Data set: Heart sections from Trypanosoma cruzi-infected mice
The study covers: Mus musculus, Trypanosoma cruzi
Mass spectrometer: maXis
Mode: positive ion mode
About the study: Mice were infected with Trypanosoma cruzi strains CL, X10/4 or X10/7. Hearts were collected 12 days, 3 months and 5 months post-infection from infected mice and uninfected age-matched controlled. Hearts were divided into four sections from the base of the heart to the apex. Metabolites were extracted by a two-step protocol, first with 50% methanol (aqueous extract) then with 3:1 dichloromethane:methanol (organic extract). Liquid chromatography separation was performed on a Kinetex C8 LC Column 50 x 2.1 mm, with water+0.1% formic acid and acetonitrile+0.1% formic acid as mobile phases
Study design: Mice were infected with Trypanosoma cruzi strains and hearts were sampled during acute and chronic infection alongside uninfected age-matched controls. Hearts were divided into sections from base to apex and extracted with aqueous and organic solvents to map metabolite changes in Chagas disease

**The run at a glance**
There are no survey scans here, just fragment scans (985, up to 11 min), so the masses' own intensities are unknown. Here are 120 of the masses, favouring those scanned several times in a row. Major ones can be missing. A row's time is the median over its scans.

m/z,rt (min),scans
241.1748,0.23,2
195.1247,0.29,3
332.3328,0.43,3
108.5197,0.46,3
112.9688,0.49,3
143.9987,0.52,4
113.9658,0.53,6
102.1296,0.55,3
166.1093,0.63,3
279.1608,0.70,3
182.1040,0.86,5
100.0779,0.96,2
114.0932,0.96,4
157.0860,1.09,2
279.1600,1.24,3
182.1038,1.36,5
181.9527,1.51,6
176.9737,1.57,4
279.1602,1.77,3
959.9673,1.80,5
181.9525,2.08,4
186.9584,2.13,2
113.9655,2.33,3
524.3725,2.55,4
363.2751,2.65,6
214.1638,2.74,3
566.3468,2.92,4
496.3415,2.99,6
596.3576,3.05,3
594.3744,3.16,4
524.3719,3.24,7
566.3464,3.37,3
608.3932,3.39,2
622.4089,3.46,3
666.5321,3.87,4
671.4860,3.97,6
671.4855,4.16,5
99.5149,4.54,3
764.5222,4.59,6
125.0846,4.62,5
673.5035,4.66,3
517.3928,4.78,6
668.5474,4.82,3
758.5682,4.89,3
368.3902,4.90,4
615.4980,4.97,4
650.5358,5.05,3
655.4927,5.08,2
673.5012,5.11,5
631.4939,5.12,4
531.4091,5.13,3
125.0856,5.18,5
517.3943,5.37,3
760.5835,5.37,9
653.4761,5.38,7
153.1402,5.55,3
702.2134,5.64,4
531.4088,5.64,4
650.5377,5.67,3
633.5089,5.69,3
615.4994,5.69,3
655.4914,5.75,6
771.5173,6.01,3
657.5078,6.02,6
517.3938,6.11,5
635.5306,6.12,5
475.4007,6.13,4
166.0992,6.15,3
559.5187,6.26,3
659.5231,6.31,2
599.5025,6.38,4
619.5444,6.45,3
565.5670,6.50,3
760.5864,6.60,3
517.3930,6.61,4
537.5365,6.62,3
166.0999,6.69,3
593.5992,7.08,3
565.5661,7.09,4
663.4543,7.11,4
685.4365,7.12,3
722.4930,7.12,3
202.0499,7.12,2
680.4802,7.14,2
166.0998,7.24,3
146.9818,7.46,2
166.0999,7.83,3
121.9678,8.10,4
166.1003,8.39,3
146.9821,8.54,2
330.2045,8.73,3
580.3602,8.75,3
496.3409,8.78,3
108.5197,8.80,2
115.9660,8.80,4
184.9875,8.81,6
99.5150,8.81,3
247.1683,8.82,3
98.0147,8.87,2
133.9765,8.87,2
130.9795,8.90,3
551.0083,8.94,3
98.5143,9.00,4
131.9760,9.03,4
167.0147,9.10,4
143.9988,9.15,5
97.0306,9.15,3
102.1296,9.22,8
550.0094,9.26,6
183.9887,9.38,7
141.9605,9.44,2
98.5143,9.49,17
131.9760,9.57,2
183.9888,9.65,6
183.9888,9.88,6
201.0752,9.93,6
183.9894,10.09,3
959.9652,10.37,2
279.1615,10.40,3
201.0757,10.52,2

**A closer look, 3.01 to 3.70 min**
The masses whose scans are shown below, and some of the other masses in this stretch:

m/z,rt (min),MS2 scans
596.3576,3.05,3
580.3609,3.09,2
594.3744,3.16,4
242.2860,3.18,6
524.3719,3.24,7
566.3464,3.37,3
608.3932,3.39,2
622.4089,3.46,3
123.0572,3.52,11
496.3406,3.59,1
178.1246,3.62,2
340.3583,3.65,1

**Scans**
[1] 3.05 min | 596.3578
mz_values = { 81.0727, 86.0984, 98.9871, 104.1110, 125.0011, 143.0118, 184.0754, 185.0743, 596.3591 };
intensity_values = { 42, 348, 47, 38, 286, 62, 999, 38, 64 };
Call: Likely the lipid PC 20:1;O2 (C28H54NO10P, [M+H]+). (p = 0.75).
Peak formulas, by exact mass:
- 125.0011 C2H6O4P+
- 596.3591 C28H55NO10P+ (precursor)

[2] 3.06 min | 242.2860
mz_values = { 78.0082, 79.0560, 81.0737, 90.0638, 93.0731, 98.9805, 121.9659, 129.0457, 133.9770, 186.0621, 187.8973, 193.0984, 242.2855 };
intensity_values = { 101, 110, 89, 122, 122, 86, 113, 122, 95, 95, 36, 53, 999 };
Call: Ion formula probably C16H36N+. A better scan would help confirm this.

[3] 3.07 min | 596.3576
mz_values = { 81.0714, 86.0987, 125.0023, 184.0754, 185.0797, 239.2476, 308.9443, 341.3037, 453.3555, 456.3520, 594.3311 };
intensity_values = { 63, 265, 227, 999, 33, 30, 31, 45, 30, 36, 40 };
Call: Likely the lipid PC 20:1;O2 (C28H54NO10P, [M+H]+). (p = 0.73).
Peak formulas, by exact mass:
- 81.0714 C6H9+
- 341.3037 C21H41O3+

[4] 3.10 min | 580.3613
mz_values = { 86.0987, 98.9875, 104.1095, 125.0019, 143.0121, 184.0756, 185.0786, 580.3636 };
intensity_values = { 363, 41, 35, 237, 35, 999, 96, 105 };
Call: C28H55NO9P+; most likely C28H54NO9P as [M+H]+. No structure assigned. (p = 0.92). Likely class: Glycerophospholipids.
Peak formulas, by exact mass:
- 184.0756 C12H10NO+
- 580.3636 C28H55NO9P+ (precursor)

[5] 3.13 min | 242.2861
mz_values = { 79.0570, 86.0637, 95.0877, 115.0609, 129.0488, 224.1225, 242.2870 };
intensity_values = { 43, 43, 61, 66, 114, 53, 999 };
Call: Ion formula probably C16H36N+. A better scan would help confirm this.

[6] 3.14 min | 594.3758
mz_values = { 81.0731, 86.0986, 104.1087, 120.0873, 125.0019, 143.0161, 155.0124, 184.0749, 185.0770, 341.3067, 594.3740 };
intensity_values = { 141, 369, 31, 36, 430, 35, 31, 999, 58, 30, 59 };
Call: Tentatively the lipid PC 21:1;O (C29H56NO9P, [M+H]+). (p = 0.50)

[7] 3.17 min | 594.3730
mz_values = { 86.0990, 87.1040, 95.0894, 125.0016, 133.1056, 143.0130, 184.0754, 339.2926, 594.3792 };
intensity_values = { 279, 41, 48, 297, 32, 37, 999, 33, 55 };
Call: Tentatively the lipid PC 21:1;O (C29H56NO9P, [M+H]+). A better scan would help confirm this. (p = 0.50).
Peak formulas, by exact mass:
- 125.0016 C2H6O4P+
- 594.3792 C29H57NO9P+ (precursor)

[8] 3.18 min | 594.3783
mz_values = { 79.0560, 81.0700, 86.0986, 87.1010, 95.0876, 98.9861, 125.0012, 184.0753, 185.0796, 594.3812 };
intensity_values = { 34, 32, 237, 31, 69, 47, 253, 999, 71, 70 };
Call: Tentatively the lipid PC 21:1;O (C29H56NO9P, [M+H]+). (p = 0.51).
Peak formulas, by exact mass:
- 125.0012 C2H6O4P+
- 594.3812 C29H57NO9P+ (precursor)

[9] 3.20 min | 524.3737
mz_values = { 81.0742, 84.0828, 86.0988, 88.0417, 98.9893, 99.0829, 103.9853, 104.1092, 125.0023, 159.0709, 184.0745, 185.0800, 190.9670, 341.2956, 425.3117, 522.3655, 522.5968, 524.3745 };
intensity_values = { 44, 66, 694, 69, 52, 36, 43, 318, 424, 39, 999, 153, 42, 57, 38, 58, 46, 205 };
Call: The ion is C26H55NO7P+. A better scan would help confirm this. (p = 0.97)

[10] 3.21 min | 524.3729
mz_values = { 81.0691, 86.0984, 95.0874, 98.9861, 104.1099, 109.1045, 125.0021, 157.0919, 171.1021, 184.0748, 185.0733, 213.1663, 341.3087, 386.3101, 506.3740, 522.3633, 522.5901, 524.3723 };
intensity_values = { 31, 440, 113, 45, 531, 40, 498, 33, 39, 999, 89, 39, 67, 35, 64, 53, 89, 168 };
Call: The ion is C26H55NO7P+. A better scan would help confirm this. (p = 0.97)

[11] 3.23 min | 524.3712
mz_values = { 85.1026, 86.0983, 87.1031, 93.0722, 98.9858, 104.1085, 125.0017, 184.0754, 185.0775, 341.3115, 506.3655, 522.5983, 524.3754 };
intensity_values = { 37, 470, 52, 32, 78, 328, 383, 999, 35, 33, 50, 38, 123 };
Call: [M+H]+ of LPC 18:0, C26H54NO7P (rule-based lipid annotation).
Peak formulas, by exact mass:
- 98.9858 H4O4P+
- 104.1085 C5H14NO+
- 506.3655 C26H53NO6P+
- 524.3754 C26H55NO7P+ (precursor)

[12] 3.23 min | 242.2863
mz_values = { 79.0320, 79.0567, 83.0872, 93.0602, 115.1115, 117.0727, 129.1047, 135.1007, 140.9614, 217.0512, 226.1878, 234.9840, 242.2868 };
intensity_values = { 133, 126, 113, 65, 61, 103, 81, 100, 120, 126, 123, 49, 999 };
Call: Ion formula probably C16H36N+. A better scan would help confirm this.

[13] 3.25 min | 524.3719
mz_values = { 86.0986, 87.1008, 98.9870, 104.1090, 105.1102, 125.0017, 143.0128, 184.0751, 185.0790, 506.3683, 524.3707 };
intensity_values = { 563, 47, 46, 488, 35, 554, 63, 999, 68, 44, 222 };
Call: The ion is C26H55NO7P+. (p = 1.00) Likely class: Glycerophospholipids.

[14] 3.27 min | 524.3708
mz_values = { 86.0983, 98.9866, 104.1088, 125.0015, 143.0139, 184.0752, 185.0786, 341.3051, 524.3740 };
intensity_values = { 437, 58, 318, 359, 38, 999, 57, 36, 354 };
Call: The ion is C26H55NO7P+. (p = 1.00). Likely class: Glycerophospholipids.
Peak formulas, by exact mass:
- 125.0015 C2H6O4P+
- 524.3740 C26H55NO7P+ (precursor)

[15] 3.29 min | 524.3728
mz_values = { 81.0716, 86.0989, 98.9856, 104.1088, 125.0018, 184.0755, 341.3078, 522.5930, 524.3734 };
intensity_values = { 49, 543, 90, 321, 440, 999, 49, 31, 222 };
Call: The ion is C26H55NO7P+. (p = 1.00). Likely class: Glycerophospholipids.
Peak formulas, by exact mass:
- 98.9856 H4O4P+
- 184.0755 C12H10NO+
- 524.3734 C26H55NO7P+ (precursor)

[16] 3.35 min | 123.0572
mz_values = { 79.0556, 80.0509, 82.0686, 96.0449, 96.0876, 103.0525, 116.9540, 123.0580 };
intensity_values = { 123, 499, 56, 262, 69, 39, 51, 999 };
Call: Losses from the precursor: HNCO to 80.0509. By mass alone: 80.0509 C5H6N+, 79.0556 C6H7+. Formula: undetermined. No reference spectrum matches.

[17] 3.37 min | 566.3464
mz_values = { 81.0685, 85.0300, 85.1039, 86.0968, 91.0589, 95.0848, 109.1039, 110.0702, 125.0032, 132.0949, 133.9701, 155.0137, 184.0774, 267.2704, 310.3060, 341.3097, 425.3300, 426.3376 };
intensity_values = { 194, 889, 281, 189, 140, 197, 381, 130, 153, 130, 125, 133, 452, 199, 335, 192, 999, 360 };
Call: The ion is C27H53NO9P+. (p = 0.95). Likely class: Glycerophospholipids.
Peak formulas, by exact mass:
- 81.0685 C6H9+
- 85.0300 C4H5O2+
- 86.0968 C5H12N+
- 95.0848 C7H11+
- 184.0774 C12H10NO+
- 267.2704 C18H35O+
- 425.3300 C25H45O5+
- 426.3376 C21H49NO5P+

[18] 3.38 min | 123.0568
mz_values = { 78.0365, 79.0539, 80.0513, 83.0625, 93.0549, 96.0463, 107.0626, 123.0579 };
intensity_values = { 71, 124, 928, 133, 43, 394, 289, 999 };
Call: Losses from the precursor: HCN to 96.0463, HNCO to 80.0513. Formula: undetermined. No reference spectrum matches.

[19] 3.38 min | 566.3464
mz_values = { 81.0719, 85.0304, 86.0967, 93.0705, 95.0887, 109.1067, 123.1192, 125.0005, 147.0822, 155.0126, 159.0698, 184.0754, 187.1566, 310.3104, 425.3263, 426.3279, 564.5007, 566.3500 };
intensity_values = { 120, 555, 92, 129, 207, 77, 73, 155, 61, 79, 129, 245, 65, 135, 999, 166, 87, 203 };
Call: The ion is C27H53NO9P+. (p = 0.95). Likely class: Glycerophospholipids.
Peak formulas, by exact mass:
- 86.0967 C5H12N+
- 93.0705 C7H9+
- 125.0005 C2H6O4P+
- 147.0822 C10H11O+
- 310.3104 C20H40NO+
- 425.3263 C25H45O5+
- 566.3500 C27H53NO9P+ (precursor)

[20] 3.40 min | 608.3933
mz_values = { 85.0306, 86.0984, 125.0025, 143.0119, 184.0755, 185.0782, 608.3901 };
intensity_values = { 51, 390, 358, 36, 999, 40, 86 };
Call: Tentatively the lipid PC 22:1;O (C30H58NO9P, [M+H]+). (p = 0.64).
Peak formulas, by exact mass:
- 184.0755 C12H10NO+
- 608.3901 C30H59NO9P+ (precursor)

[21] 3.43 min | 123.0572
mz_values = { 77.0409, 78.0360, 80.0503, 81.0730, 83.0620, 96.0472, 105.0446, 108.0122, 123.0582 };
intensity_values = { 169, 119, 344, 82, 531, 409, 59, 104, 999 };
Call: Losses from the precursor: HCN to 96.0472, HNCO to 80.0503, CH3NO to 78.0360. By mass alone: 83.0620 C4H7N2+, 80.0503 C5H6N+. Formula: undetermined. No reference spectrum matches.

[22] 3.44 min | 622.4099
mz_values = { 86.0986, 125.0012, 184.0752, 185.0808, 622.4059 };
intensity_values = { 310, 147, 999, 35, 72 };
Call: C31H61NO9P+; most likely C31H61NO9P as [M]+. No structure assigned. (p = 0.93). Likely class: Glycerophospholipids.
Peak formulas, by exact mass:
- 125.0012 C2H6O4P+
- 622.4059 C31H61NO9P+ (precursor)

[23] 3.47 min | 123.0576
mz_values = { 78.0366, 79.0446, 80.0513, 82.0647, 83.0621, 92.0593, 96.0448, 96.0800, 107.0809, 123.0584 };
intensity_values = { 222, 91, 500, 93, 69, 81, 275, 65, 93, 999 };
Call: Losses from the precursor: HNCO to 80.0513, CH3NO to 78.0366. By mass alone: 83.0621 C4H7N2+. Formula: undetermined. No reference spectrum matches.

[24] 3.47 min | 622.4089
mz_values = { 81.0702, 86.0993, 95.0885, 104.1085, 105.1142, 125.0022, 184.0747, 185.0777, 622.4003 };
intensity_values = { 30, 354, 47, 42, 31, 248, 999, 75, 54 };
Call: C31H61NO9P+; most likely C31H61NO9P as [M]+. No structure assigned. (p = 0.92). Likely class: Glycerophospholipids.
Peak formulas, by exact mass:
- 104.1085 C5H14NO+

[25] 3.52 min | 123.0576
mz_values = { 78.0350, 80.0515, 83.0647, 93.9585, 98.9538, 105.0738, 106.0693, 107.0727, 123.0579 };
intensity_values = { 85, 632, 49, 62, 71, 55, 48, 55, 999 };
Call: Losses from the precursor: HNCO to 80.0515, CH3NO to 78.0350. Formula: undetermined. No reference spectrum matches.

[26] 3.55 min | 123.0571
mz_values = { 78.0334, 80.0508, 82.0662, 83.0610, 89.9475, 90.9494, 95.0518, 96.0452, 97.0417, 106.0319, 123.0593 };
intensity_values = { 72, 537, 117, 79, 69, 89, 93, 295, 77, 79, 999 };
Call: Losses from the precursor: HCN to 96.0452, HNCO to 80.0508. By mass alone: 83.0610 C4H7N2+, 80.0508 C5H6N+. Formula: undetermined. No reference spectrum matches.

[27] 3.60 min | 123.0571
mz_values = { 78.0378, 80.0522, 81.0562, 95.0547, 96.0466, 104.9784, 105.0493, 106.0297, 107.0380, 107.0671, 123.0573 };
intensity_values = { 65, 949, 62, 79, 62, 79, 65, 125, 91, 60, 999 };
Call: Losses from the precursor: NH3 to 106.0297, HNCO to 80.0522. Formula: undetermined. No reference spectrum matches.

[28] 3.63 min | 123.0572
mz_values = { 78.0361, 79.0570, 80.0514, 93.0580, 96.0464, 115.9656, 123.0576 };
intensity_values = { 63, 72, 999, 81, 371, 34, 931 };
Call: Losses from the precursor: HCN to 96.0464, HNCO to 80.0514. Formula: undetermined. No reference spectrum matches.

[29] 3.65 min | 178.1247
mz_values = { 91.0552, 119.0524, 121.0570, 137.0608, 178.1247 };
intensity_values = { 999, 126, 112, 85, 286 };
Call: Ion formula probably C11H16NO+. A better scan would help confirm this. (p = 0.86).
Ranked candidates for C11H16NO [M]+:
- (2-formylphenyl)methyl-trimethylazanium, C[N+](C)(C)Cc1ccccc1C=O 0.31
- (4-formylphenyl)methyl-trimethylazanium, C[N+](C)(C)Cc1ccc(C=O)cc1 0.20
- trimethyl-(2-oxo-1-phenylethyl)azanium, C[N+](C)(C)C(C=O)c1ccccc1 0.04
- trimethyl(phenacyl)azanium, C[N+](C)(C)CC(=O)c1ccccc1 0.04
- not listed 0.41
Peak formulas, by exact mass:
- 91.0552 C7H7+
- 178.1247 C11H16NO+ (precursor)

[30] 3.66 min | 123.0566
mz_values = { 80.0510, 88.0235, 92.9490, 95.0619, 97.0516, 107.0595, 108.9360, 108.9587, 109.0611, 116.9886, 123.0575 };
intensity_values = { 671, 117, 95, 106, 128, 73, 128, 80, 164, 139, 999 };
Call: Losses from the precursor: CO to 95.0619, HNCO to 80.0510. By mass alone: 95.0619 C5H7N2+, 80.0510 C5H6N+. Candidate ion formulas, none certain: C6H7N2O+ 0.26. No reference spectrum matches.

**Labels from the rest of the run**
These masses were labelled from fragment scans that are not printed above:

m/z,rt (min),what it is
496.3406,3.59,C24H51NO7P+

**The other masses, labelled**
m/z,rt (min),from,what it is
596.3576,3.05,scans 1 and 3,"likely PC 20:1;O2, C28H54NO10P [M+H]+"
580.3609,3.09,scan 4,probably C28H54NO9P [M+H]+
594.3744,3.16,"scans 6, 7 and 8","tentatively PC 21:1;O, C29H56NO9P [M+H]+"
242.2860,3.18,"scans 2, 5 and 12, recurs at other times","tentatively C16H36N+ (perhaps background, or a peak's tail)"
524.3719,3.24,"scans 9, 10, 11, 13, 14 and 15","LPC 18:0, C26H54NO7P [M+H]+"
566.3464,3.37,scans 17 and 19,C27H53NO9P+
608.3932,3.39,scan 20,"tentatively PC 22:1;O, C30H58NO9P [M+H]+"
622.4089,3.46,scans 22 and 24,probably C31H61NO9P [M]+
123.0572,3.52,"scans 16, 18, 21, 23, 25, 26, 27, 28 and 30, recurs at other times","not assigned (perhaps background, or a peak's tail)"
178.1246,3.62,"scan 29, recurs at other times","tentatively C11H16NO+ (perhaps background, or a peak's tail)"
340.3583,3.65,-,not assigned